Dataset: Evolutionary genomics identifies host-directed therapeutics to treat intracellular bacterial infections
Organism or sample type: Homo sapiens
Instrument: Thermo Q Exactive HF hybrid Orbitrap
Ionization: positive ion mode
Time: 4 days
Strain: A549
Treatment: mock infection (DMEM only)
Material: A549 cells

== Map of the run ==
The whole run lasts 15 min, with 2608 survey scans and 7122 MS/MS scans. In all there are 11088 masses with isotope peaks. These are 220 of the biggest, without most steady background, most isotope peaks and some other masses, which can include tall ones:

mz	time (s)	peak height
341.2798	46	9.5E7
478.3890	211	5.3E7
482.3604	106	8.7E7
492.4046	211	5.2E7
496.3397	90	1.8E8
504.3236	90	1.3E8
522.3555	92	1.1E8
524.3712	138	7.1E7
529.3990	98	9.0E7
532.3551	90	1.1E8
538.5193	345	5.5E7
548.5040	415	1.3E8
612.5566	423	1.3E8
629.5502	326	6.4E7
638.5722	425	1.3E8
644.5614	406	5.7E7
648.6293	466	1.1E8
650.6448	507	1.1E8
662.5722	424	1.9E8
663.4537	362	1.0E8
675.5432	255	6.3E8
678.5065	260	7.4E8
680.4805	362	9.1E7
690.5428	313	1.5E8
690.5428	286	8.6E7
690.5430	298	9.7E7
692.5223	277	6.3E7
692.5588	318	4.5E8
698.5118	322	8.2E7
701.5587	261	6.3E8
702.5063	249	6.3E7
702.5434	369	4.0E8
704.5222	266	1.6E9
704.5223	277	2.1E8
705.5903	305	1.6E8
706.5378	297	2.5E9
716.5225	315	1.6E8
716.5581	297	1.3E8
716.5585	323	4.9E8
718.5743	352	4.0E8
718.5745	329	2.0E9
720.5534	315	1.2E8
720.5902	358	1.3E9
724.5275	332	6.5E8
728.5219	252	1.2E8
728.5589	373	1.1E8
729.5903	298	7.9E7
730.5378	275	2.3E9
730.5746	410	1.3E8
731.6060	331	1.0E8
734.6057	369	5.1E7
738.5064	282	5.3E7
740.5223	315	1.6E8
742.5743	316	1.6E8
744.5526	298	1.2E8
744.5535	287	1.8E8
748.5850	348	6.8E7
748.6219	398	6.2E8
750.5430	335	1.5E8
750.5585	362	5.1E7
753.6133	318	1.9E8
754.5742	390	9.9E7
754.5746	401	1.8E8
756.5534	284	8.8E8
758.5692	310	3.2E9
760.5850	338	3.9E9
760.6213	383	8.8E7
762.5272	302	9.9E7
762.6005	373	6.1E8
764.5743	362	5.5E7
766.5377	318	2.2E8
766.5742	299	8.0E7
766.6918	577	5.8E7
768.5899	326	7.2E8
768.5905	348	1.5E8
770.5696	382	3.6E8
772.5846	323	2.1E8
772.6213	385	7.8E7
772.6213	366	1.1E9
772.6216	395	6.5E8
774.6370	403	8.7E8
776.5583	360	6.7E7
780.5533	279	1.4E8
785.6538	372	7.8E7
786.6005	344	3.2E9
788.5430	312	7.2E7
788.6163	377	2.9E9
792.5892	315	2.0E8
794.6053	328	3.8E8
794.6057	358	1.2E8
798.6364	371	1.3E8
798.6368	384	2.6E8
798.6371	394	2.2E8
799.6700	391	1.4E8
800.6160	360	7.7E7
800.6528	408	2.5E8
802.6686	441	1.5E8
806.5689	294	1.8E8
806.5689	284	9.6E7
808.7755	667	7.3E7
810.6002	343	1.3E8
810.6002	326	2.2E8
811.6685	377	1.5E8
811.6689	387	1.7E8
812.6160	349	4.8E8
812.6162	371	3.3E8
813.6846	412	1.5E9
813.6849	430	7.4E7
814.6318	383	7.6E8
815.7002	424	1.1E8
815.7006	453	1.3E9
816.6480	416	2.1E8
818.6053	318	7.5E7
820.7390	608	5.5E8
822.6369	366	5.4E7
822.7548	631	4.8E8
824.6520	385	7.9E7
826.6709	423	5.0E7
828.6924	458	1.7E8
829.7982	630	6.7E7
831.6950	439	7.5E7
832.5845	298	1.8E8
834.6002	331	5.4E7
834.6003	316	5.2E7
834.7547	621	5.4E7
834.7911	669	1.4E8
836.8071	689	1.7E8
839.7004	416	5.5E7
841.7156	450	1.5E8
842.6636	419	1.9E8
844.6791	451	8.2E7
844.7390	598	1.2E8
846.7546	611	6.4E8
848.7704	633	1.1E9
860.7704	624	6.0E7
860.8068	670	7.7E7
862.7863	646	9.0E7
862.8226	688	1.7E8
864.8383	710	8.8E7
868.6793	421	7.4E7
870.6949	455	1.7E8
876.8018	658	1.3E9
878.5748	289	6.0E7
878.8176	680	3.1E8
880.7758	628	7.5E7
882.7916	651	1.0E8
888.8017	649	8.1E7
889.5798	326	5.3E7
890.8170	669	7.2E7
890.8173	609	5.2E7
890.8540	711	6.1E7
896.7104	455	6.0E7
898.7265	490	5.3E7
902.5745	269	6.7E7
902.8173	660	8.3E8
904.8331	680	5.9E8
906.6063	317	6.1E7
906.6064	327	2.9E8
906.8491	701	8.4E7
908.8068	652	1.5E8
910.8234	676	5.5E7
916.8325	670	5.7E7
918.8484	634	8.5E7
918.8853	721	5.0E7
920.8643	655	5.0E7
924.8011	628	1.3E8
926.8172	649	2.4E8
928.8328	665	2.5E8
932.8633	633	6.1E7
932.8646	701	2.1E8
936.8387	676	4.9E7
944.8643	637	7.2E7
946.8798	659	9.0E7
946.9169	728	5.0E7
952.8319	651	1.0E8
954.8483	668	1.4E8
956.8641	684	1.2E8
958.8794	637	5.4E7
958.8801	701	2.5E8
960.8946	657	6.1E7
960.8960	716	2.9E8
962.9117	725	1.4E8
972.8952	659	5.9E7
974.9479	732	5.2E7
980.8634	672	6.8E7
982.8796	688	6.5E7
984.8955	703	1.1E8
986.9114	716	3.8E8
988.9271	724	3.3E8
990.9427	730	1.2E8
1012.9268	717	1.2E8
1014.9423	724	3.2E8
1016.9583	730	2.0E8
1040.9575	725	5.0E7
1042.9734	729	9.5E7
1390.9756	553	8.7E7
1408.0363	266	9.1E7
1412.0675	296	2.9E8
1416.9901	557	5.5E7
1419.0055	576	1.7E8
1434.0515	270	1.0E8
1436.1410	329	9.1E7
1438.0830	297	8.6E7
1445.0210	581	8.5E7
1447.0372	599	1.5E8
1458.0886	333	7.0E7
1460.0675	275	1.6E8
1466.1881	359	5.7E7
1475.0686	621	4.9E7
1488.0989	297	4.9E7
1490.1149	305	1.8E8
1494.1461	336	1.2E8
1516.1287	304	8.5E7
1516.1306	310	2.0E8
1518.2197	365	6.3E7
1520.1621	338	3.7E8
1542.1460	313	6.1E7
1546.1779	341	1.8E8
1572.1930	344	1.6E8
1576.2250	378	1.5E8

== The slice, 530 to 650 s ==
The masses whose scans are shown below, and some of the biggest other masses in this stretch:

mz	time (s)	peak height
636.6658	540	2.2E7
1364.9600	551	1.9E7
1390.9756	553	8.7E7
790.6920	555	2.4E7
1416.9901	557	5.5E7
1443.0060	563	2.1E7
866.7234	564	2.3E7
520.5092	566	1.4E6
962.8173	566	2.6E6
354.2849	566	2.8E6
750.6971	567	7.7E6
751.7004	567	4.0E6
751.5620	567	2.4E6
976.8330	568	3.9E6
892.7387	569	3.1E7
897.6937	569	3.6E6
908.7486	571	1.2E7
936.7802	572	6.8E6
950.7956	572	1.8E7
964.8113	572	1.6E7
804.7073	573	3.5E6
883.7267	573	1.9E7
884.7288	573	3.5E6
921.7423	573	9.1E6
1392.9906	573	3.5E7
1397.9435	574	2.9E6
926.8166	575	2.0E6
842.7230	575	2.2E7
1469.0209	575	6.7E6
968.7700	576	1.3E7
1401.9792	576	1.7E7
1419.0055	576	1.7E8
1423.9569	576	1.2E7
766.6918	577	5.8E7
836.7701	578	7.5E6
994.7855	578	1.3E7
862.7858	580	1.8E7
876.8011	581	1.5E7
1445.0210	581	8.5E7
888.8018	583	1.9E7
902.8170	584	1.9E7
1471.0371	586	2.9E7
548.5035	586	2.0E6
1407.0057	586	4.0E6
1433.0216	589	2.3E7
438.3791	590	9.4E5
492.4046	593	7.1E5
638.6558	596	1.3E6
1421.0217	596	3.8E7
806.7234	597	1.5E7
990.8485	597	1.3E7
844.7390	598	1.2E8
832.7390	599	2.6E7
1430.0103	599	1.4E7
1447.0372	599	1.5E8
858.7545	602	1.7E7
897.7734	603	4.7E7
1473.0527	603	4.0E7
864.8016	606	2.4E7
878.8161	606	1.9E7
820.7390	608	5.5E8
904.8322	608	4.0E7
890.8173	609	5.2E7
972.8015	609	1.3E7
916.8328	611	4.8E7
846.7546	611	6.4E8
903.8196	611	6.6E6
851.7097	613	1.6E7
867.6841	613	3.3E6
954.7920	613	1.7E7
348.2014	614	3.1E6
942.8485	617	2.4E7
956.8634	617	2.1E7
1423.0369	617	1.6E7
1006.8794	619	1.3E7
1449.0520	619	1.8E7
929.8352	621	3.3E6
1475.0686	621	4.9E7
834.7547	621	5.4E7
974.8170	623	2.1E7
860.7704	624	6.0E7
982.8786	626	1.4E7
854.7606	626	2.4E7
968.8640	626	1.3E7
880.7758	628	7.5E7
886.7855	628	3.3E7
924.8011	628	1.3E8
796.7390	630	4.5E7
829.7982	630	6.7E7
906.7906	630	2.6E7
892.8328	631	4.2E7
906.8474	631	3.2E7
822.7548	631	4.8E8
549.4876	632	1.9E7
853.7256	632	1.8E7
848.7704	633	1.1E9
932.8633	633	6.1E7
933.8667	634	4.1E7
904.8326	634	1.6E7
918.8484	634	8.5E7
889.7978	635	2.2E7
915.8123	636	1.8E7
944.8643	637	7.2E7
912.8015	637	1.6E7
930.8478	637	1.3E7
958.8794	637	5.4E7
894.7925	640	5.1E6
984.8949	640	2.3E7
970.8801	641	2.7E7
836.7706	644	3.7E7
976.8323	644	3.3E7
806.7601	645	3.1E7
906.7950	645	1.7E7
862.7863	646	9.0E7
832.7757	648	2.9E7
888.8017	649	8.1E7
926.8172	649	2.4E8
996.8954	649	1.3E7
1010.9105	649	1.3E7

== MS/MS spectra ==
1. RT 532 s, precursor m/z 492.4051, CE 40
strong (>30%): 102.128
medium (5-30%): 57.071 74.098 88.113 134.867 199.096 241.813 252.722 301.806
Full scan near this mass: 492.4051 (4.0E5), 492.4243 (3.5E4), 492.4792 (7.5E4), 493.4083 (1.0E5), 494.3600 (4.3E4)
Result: Ion formula probably C30H54NO4+. This scan alone may not settle the call. Confidence 0.87.
Fragment ions: 102.128 C6H16N+ | 88.113 C5H14N+ | 74.098 C4H12N+ | 57.071 C4H9+

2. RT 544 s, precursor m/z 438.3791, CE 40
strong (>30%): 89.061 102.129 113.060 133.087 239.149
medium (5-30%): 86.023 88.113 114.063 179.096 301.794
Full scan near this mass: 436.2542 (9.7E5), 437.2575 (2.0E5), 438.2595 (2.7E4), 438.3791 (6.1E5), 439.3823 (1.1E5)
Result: Ion formula probably C23H52NO6+. Confidence 0.75. Likely class: Organooxygen compounds.
Fragment ions: 113.060 C6H9O2+

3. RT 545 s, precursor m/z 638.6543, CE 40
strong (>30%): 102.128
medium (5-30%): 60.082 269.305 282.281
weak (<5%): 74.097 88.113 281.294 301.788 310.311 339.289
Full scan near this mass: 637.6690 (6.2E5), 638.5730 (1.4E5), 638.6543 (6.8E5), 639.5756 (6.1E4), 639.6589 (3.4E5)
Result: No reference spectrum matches. Candidate ion formulas, none certain: C40H84N3O2+ 0.17. By mass alone: 102.128 C6H16N+.

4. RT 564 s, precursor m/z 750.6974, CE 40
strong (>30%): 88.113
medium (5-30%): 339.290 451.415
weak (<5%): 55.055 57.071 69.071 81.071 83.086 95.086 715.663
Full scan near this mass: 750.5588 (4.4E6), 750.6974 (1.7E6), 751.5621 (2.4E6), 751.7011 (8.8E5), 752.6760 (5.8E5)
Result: Ion formula C47H92NO5+; adduct and structure open. Confidence 0.98. Likely class: Glycerolipids.
Fragment ions: 69.071 C5H9+

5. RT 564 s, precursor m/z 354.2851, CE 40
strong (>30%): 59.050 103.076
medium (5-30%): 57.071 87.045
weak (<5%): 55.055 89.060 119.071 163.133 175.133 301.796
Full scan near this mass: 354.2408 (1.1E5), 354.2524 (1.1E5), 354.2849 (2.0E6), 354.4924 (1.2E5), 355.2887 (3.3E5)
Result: Ion C17H40NO6+, likely [M+NH4]+ of C17H36O6; structure open. Confidence 0.95.
Possible structures for C17H36O6 [M+NH4]+ (probability): CCCCOCCOCCOCOCCOCCOCCCC: 38% | not listed: 62%
Fragment ions: 103.076 C5H11O2+ | 87.045 C4H7O2+ | 59.050 C3H7O+ | 57.071 C4H9+

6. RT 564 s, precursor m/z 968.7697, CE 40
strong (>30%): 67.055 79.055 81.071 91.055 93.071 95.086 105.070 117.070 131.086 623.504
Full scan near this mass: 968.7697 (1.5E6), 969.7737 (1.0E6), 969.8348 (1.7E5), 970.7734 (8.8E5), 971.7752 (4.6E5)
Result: Ion formula C63H102NO6+; adduct and structure open. Confidence 1.00. Likely class: Glycerolipids.
Fragment ions: 131.086 C10H11+ | 117.070 C9H9+ | 105.070 C8H9+ | 95.086 C7H11+ | 93.071 C7H9+ | 91.055 C7H7+ | 81.071 C6H9+ | 79.055 C6H7+ | 67.055 C5H7+

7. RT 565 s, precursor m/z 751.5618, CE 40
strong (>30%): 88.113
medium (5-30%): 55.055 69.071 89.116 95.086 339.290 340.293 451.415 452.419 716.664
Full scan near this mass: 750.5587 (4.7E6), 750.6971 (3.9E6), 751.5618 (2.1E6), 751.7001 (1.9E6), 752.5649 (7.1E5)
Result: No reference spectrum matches. Formula: undetermined. By mass alone: 95.086 C7H11+, 88.113 C5H14N+, 69.071 C5H9+.

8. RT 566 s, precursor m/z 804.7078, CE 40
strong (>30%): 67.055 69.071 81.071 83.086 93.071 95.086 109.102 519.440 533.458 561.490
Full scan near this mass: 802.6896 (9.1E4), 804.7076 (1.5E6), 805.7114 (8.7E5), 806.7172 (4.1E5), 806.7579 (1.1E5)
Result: Ion C50H94NO6+, likely [M+NH4]+ of C50H90O6; structure open. Confidence 0.98. Likely class: Glycerolipids.
Fragment ions: 561.490 C36H65O4+ | 533.458 C34H61O4+ | 109.102 C8H13+ | 95.086 C7H11+ | 93.071 C7H9+ | 83.086 C6H11+ | 81.071 C6H9+ | 69.071 C5H9+ | 67.055 C5H7+

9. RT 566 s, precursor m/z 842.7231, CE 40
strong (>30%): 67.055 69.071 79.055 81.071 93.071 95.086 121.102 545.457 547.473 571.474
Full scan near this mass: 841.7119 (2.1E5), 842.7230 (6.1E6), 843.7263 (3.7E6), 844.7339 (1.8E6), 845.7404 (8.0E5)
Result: Lipid: TG 50:5 (C53H92O6, [M+NH4]+).
Fragment ions: 571.474 C37H63O4+ | 121.102 C9H13+ | 95.086 C7H11+ | 93.071 C7H9+ | 81.071 C6H9+ | 79.055 C6H7+ | 69.071 C5H9+ | 67.055 C5H7+

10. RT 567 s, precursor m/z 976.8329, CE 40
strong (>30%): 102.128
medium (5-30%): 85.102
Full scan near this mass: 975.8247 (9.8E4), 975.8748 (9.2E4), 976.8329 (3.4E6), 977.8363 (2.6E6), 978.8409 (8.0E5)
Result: Ion formula probably C63H110NO6+. Confidence 0.83.
Fragment ions: 85.102 C6H13+

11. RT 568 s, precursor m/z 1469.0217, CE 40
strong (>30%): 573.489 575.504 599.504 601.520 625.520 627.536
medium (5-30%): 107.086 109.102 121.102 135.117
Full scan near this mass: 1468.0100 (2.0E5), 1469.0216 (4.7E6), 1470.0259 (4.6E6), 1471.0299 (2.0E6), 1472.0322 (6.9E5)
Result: Ion formula probably C81H148NO17P2+. Much of the strong signal is not assigned to this ion.

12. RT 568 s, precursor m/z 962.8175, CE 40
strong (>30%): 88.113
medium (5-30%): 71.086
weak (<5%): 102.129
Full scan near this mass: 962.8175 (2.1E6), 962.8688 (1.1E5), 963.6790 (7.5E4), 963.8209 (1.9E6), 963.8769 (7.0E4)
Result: Ion formula probably C62H108NO6+. Confidence 0.79.
Fragment ions: 71.086 C5H11+

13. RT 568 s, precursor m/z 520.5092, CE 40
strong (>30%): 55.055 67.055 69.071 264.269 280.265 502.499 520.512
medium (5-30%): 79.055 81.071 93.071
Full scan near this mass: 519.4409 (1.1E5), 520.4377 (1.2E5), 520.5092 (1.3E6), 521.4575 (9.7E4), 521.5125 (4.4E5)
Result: Ion formula C34H66NO2+; adduct and structure open. Confidence 0.99.
Fragment ions: 520.512 C34H66NO2+ (precursor) | 280.265 C18H34NO+ | 264.269 C18H34N+ | 93.071 C7H9+ | 81.071 C6H9+ | 79.055 C6H7+ | 69.071 C5H9+ | 67.055 C5H7+ | 55.055 C4H7+

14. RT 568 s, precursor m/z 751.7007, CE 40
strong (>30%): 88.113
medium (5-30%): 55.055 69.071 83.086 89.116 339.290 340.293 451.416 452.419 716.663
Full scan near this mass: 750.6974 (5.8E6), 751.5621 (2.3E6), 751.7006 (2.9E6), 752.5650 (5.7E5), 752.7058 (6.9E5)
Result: Ion formula C47H92NO5+; adduct and structure open. Confidence 0.96. Likely class: Glycerolipids. The selected precursor is its M+1 isotope peak.

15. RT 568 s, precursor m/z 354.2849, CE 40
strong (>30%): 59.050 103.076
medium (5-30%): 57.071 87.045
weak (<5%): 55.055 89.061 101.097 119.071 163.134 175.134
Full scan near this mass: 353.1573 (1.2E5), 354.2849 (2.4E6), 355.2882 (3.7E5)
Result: Ion C17H40NO6+, likely [M+NH4]+ of C17H36O6; structure open. Confidence 0.95. Likely class: Organooxygen compounds.
Possible structures for C17H36O6 [M+NH4]+ (probability): CCCCOCCOCCOCOCCOCCOCCCC: 38% | not listed: 62%
Fragment ions: 103.076 C5H11O2+ | 87.045 C4H7O2+ | 59.050 C3H7O+ | 57.071 C4H9+

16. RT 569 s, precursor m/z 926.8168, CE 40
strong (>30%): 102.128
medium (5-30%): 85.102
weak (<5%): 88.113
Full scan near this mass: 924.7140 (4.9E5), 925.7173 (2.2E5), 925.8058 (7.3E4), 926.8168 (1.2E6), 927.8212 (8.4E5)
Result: Ion formula probably C59H108NO6+. Confidence 0.87. Likely class: Glycerolipids.
Fragment ions: 85.102 C6H13+

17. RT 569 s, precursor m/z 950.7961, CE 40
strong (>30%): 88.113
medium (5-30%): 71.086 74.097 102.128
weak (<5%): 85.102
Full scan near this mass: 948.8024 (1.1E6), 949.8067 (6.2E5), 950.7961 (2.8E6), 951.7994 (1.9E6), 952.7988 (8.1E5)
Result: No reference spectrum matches. Formula: undetermined. By mass alone: 102.128 C6H16N+, 88.113 C5H14N+, 74.097 C4H12N+, 71.086 C5H11+.

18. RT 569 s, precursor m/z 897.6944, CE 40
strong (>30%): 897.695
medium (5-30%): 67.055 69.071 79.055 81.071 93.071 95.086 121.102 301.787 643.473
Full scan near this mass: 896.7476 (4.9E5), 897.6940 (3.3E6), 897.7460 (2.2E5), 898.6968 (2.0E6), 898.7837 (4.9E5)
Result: Ion C57H94NaO6+, likely [M+Na]+ of C57H94O6; structure open. Confidence 0.92.
Fragment ions: 897.695 C57H94NaO6+ (precursor) | 643.473 C41H64NaO4+ | 121.102 C9H13+ | 95.086 C7H11+ | 93.071 C7H9+ | 81.071 C6H9+ | 79.055 C6H7+ | 69.071 C5H9+ | 67.055 C5H7+

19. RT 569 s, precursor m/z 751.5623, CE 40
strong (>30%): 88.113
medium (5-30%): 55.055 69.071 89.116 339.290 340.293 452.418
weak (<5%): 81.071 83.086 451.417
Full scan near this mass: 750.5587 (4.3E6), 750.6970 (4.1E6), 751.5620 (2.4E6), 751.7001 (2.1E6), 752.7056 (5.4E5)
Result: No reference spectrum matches. Formula: undetermined. By mass alone: 88.113 C5H14N+, 69.071 C5H9+.

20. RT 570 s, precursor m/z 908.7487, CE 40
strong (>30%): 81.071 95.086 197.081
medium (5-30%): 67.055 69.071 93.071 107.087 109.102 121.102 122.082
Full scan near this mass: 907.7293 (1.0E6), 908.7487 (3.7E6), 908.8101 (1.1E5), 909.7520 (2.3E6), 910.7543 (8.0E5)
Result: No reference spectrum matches. Formula: undetermined. By mass alone: 122.082 C4H12NO3+, 121.102 C9H13+, 107.087 C8H11+, 95.086 C7H11+, 93.071 C7H9+, 81.071 C6H9+.

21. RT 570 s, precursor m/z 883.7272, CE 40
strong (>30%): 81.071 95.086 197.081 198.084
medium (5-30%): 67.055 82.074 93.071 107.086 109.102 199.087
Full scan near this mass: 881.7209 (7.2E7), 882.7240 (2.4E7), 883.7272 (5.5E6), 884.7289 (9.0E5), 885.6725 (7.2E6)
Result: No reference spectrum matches. Formula: undetermined. By mass alone: 109.102 C8H13+, 107.086 C8H11+, 95.086 C7H11+, 93.071 C7H9+, 81.071 C6H9+, 67.055 C5H7+.

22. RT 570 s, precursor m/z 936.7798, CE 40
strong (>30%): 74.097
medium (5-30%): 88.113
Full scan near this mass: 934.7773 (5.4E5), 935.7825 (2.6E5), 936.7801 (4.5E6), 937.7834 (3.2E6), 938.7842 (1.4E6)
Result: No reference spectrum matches. Formula: undetermined. By mass alone: 88.113 C5H14N+, 74.097 C4H12N+.

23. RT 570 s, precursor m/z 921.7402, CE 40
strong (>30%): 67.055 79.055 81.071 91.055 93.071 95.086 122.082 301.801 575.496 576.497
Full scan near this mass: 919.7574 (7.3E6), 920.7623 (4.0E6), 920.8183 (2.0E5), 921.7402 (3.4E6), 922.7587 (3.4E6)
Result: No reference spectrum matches. Formula: undetermined. By mass alone: 122.082 C4H12NO3+, 95.086 C7H11+, 93.071 C7H9+, 91.055 C7H7+, 81.071 C6H9+, 79.055 C6H7+, 67.055 C5H7+. Commonly read as 91.055 (benzyl or tropylium), though other structures fit.

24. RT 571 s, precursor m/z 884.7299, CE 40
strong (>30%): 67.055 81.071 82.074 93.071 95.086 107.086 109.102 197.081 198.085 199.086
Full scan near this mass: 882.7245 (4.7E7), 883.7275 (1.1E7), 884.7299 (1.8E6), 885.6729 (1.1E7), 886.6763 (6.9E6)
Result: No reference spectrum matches. Formula: undetermined. By mass alone: 109.102 C8H13+, 107.086 C8H11+, 95.086 C7H11+, 93.071 C7H9+, 81.071 C6H9+, 67.055 C5H7+.

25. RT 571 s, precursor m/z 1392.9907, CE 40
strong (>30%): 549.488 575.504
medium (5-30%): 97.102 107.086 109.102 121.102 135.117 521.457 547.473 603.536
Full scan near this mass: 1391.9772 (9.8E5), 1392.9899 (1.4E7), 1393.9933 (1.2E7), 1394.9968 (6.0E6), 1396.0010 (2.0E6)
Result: Ion formula C75H144NO17P2+; adduct and structure open. Much of the strong signal is not assigned to this ion.

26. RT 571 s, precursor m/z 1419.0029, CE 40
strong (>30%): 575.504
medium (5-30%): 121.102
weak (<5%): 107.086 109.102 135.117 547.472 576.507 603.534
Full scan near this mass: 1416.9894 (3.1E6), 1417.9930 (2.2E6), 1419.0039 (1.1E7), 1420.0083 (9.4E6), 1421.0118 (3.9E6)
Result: Ion formula C77H146NO17P2+; adduct and structure open. Much of the strong signal is not assigned to this ion.

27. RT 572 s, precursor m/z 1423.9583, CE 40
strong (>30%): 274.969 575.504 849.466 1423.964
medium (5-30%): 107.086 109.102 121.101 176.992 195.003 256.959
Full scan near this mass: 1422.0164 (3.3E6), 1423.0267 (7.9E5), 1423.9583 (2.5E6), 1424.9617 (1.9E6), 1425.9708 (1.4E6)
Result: Comes out with scan 26, and together they fit one molecule, C77H142O17P2, as [M+NH4]+ there and [M+Na]+ here. So this ion is probably C77H142NaO17P2+.

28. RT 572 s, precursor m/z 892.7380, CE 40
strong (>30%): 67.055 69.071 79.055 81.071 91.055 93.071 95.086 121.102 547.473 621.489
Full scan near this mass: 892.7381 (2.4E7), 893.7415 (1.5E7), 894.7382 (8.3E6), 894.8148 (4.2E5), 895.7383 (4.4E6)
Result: Appears at about the same time as scan 18, and together they fit one molecule, C57H94O6, as [M+Na]+ there and [M+NH4]+ here. So this ion is probably C57H98NO6+.
Fragment ions: 121.102 C9H13+ | 95.086 C7H11+ | 93.071 C7H9+ | 91.055 C7H7+ | 81.071 C6H9+ | 79.055 C6H7+ | 69.071 C5H9+ | 67.055 C5H7+

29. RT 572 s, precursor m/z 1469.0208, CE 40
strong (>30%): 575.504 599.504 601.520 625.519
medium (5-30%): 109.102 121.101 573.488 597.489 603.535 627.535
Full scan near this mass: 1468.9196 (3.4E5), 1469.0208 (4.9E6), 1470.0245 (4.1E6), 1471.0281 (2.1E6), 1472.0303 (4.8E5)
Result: Ion formula probably C81H148NO17P2+. Much of the strong signal is not assigned to this ion.

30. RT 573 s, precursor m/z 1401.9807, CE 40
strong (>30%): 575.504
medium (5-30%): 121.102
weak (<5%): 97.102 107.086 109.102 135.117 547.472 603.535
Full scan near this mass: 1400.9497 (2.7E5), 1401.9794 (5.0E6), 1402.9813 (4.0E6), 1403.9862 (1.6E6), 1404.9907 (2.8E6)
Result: Appears at about the same time as scan 26, and together they fit one molecule, C77H142O17P2, as [M+NH4]+ there and [M+H]+ here. The ion is then C77H143O17P2+.

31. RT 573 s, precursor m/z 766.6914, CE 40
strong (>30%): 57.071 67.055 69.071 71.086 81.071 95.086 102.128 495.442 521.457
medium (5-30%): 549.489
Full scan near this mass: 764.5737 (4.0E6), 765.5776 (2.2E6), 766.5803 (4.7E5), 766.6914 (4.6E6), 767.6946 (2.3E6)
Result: Ion formula C47H92NO6+; adduct and structure open. Confidence 1.00. Likely class: Glycerolipids.
Fragment ions: 549.489 C35H65O4+ | 95.086 C7H11+ | 81.071 C6H9+ | 71.086 C5H11+ | 69.071 C5H9+ | 67.055 C5H7+ | 57.071 C4H9+

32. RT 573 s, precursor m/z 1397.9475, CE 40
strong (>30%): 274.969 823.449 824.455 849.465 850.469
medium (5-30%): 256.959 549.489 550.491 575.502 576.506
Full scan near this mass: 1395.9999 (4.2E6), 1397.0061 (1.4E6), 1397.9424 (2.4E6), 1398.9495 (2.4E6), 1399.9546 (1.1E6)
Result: A weak lead: CL 66:3, C75H140O17P2, [M+Na]+. Much of the strong signal is not assigned to this ion.

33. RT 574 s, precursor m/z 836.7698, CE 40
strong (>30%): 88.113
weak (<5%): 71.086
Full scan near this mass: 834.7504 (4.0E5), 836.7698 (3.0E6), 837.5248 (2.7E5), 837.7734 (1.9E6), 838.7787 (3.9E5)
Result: Ion formula probably C52H102NO6+. Confidence 0.83. Likely class: Glycerolipids.

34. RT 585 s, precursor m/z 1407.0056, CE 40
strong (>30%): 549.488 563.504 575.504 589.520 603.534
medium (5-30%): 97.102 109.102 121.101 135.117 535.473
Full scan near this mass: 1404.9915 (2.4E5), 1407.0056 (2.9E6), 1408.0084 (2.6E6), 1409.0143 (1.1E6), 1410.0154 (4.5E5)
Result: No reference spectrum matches. Formula: undetermined. By mass alone: 135.117 C10H15+, 121.101 C9H13+, 109.102 C8H13+, 97.102 C7H13+.

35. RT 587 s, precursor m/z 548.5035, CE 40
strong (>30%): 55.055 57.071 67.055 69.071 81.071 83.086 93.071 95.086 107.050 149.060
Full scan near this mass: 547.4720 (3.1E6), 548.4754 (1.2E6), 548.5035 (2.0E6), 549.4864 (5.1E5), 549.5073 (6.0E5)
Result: Likely Irganox 1076, CCCCCCCCCCCCCCCCCCOC(=O)CCc1cc(C(C)(C)C)c(O)c(C(C)(C)C)c1 or a close isomer (C35H62O3, [M+NH4]+). Confidence 0.73. Likely class: Fatty Acyls. This scan alone may not settle the call.
Fragment ions: 149.060 C9H9O2+ | 107.050 C7H7O+ | 95.086 C7H11+ | 93.071 C7H9+ | 83.086 C6H11+ | 81.071 C6H9+ | 69.071 C5H9+ | 67.055 C5H7+ | 57.071 C4H9+ | 55.055 C4H7+

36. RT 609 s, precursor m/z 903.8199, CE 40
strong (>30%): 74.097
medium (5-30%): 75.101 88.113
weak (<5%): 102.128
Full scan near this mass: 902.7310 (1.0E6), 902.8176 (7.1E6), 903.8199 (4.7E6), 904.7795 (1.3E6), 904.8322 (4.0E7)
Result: Ion formula C57H108NO6+; adduct and structure open. Confidence 0.93. Likely class: Glycerolipids. The selected precursor is its M+1 isotope peak.

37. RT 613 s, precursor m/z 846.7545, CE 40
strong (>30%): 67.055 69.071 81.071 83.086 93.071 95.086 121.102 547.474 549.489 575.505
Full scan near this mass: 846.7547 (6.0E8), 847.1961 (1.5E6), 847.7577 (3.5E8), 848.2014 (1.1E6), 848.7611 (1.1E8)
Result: [M+NH4]+ of TG 50:3, C53H96O6 (rule-based lipid annotation). Sum composition; the individual chains are not resolved.
Fragment ions: 547.474 C35H63O4+ | 121.102 C9H13+ | 95.086 C7H11+ | 93.071 C7H9+ | 83.086 C6H11+ | 81.071 C6H9+ | 69.071 C5H9+ | 67.055 C5H7+

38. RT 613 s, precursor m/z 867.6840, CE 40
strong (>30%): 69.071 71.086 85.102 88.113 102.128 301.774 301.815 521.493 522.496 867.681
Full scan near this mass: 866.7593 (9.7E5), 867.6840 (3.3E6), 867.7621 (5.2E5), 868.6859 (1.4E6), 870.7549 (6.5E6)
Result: Appears at about the same time as scan 37, and the two masses fit one molecule, C53H96O6, as [M+NH4]+ there and [M+K]+ here. From this scan alone: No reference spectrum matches. Formula: undetermined. By mass alone: 102.128 C6H16N+, 88.113 C5H14N+, 85.102 C6H13+, 71.086 C5H11+, 69.071 C5H9+.

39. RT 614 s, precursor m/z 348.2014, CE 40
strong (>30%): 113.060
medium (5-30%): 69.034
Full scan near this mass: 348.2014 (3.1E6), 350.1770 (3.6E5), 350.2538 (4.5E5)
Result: [M+NH4]+ of C16H26O7; a weak lead is Tetraethylene glycol dimethacrylate, C=C(C)C(=O)OCCOCCOCCOCCOC(=O)C(=C)C or something close to it. Confidence 0.51. Likely class: Carboxylic acids and derivatives.
Possible structures for C16H26O7 [M+NH4]+ (probability): Tetraethylene glycol dimethacrylate, C=C(C)C(=O)OCCOCCOCCOCCOC(=O)C(=C)C: 33% | C=C(C)C(=O)OCCOCC(OCC)OCCOC(=O)C(=C)C: 4% | not listed: 63%
Fragment ions: 113.060 C6H9O2+ | 69.034 C4H5O+

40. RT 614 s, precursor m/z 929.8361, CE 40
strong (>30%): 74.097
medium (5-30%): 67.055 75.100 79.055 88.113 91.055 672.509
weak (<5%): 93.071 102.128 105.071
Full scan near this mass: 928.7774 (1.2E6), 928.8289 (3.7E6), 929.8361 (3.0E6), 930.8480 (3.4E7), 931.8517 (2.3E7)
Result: Ion formula probably C59H110NO6+. The selected precursor is its M+1 isotope peak. Confidence 0.80.

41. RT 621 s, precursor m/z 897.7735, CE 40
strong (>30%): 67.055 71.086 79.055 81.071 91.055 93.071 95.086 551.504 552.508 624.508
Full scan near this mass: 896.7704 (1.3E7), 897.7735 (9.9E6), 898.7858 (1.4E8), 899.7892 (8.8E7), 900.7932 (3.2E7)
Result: Ion formula C57H102NO6+; adduct and structure open. Confidence 0.98. Likely class: Glycerolipids. The selected precursor is its M+1 isotope peak.

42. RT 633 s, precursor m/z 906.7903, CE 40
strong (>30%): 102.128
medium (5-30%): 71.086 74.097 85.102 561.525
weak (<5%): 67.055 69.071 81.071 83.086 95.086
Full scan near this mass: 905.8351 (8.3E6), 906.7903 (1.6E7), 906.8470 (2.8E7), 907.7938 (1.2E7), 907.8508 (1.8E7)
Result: Ion formula probably C59H104NO5+. Confidence 0.74. The spectrum may be mixed.
Fragment ions: 85.102 C6H13+ | 71.086 C5H11+ | 69.071 C5H9+

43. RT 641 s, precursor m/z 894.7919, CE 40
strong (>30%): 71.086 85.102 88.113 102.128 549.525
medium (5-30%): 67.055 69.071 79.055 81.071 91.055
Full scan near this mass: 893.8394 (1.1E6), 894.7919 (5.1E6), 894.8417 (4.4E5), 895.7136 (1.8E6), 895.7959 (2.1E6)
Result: Ion formula probably C58H104NO5+. This ion alone may not settle the call. Confidence 0.62.
Fragment ions: 102.128 C6H16N+ | 91.055 C7H7+ | 88.113 C5H14N+ | 85.102 C6H13+ | 81.071 C6H9+ | 79.055 C6H7+ | 71.086 C5H11+ | 69.071 C5H9+ | 67.055 C5H7+

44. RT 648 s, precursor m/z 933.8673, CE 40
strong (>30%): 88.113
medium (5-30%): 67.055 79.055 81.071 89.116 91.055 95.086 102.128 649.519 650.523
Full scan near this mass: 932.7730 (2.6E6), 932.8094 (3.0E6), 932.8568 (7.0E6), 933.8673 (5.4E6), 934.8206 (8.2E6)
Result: Ion formula C59H114NO6+; adduct and structure open. Confidence 0.94. Likely class: Glycerolipids. The selected precursor is its M+1 isotope peak.

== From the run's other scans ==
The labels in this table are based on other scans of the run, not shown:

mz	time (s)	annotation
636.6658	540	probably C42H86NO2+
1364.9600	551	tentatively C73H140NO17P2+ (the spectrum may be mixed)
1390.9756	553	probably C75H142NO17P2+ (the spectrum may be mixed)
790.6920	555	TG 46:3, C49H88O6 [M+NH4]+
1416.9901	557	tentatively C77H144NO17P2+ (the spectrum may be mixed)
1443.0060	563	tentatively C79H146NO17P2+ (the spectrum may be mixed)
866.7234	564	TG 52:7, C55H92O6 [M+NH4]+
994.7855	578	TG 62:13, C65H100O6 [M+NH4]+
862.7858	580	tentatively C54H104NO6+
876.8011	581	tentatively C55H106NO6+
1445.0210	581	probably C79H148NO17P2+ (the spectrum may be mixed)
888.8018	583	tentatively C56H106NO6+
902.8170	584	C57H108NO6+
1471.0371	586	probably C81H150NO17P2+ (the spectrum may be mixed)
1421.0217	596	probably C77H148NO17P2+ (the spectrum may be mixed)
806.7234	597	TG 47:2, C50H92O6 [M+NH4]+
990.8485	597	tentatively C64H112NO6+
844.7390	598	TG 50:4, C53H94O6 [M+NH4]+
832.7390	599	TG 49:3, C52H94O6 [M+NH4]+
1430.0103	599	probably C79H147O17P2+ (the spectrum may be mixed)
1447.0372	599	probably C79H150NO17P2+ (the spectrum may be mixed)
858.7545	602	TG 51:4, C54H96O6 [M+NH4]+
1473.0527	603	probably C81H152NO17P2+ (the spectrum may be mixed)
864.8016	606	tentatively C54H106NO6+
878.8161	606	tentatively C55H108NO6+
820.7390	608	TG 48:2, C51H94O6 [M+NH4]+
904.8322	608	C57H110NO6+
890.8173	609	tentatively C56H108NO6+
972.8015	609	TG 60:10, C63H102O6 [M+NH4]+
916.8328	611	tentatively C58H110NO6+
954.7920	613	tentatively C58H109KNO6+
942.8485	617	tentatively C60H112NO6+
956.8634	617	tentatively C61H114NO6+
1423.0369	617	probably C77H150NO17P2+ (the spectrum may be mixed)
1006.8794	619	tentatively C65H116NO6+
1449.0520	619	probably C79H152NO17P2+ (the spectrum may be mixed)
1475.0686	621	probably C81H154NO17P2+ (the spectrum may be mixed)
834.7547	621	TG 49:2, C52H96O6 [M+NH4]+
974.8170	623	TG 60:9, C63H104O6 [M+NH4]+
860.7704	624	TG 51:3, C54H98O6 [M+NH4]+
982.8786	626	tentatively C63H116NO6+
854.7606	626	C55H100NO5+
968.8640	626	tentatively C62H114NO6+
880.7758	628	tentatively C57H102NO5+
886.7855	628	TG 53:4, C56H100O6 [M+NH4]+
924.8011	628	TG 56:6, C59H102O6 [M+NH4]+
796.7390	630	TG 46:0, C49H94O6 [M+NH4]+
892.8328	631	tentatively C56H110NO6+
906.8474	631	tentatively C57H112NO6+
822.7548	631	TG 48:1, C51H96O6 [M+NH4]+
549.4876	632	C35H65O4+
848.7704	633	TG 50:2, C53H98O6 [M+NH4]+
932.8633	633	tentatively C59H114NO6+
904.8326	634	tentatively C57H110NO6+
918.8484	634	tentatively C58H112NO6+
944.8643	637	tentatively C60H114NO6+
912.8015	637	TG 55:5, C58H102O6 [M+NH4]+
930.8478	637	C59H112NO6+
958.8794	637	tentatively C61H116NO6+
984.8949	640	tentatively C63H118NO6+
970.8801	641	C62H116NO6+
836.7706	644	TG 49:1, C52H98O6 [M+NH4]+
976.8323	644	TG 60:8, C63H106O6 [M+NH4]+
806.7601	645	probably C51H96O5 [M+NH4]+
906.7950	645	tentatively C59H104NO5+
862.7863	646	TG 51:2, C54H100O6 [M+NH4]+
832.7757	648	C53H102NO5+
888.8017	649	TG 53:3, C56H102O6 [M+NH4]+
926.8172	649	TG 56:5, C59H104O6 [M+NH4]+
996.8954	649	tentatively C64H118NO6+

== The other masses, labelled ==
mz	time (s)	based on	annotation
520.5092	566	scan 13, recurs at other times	C34H66NO2+ (perhaps background, or a peak's tail)
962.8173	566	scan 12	tentatively C62H108NO6+
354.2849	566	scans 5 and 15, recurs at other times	probably C17H36O6 [M+NH4]+ (perhaps background, or a peak's tail)
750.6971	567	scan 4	C47H92NO5+
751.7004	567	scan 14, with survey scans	probably an isotope peak of 750.6971
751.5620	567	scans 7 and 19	unassigned
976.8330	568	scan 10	tentatively C63H110NO6+
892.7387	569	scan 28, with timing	probably [M+NH4]+ of the molecule that gives 897.6937 (C57H94O6)
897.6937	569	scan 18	probably C57H94O6 [M+Na]+
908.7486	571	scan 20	unassigned
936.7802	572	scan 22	unassigned
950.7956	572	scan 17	unassigned
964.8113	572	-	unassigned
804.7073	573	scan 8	probably C50H90O6 [M+NH4]+
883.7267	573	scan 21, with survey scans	probably an isotope peak of 880.7178
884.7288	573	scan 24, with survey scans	probably an isotope peak of 880.7178
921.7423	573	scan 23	unassigned
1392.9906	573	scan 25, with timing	probably [M+NH4]+ of the molecule that gives 1397.9435 (tentatively CL 66:3)
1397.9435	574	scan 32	tentatively CL 66:3, C75H140O17P2 [M+Na]+ (the spectrum may be mixed)
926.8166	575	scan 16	tentatively C59H108NO6+
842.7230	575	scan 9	TG 50:5, C53H92O6 [M+NH4]+
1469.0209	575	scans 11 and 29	tentatively C81H148NO17P2+ (the spectrum may be mixed)
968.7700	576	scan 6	C63H102NO6+
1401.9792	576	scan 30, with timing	probably [M+H]+ of the molecule that gives 1419.0055 (C77H142O17P2)
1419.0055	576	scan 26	probably C77H146NO17P2+ (the spectrum may be mixed), which with 1401.9792 and 1423.9569 fits [M+NH4]+ of C77H142O17P2
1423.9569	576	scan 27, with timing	probably [M+Na]+ of the molecule that gives 1419.0055 (C77H142O17P2)
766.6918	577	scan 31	C47H92NO6+
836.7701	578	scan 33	tentatively C52H102NO6+
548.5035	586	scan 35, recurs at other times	likely Irganox 1076 or an isomer, C35H62O3 [M+NH4]+, usually a lab contaminant (perhaps background, or a peak's tail)
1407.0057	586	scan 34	unassigned
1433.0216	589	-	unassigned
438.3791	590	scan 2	tentatively C23H52NO6+
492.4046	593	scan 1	tentatively C30H54NO4+
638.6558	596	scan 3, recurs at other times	unassigned (perhaps background, or a peak's tail)
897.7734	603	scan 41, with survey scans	probably an isotope peak of 896.7700
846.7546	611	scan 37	TG 50:3, C53H96O6 [M+NH4]+
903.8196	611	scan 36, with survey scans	probably an isotope peak of 902.8169
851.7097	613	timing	probably [M+Na]+ of the molecule that gives 846.7546 (TG 50:3)
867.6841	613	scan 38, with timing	probably [M+K]+ of the molecule that gives 846.7546 (TG 50:3)
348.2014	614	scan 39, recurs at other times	tentatively Tetraethylene glycol dimethacrylate or an isomer, C16H26O7 [M+NH4]+, usually a lab contaminant (perhaps background, or a peak's tail)
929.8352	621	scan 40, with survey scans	probably an isotope peak of 928.8305
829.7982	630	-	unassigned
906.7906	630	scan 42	tentatively C59H104NO5+ (the spectrum may be mixed)
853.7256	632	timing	probably [M+Na]+ of the molecule that gives 848.7704 (TG 50:2)
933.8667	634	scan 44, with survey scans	probably an isotope peak of 932.8633
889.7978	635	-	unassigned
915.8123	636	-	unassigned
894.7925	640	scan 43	tentatively C58H104NO5+
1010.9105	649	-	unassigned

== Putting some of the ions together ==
- At 569 s, 2 masses probably come from one molecule, C57H94O6: 897.6937 [M+Na]+ and 892.7387 [M+NH4]+.
- At 574 s, 2 masses probably come from one molecule, tentatively CL 66:3 (C75H140O17P2): 1397.9435 [M+Na]+ and 1392.9906 [M+NH4]+.
- At 576 s, 3 masses probably come from one molecule, C77H142O17P2: 1419.0055 [M+NH4]+, 1401.9792 [M+H]+ and 1423.9569 [M+Na]+.
- At 611 s, 3 masses probably come from one molecule, TG 50:3 (C53H96O6): 846.7546 [M+NH4]+, 851.7097 [M+Na]+ and 867.6841 [M+K]+.
- At 633 s, 2 masses probably come from one molecule, TG 50:2 (C53H98O6): 848.7704 [M+NH4]+ and 853.7256 [M+Na]+.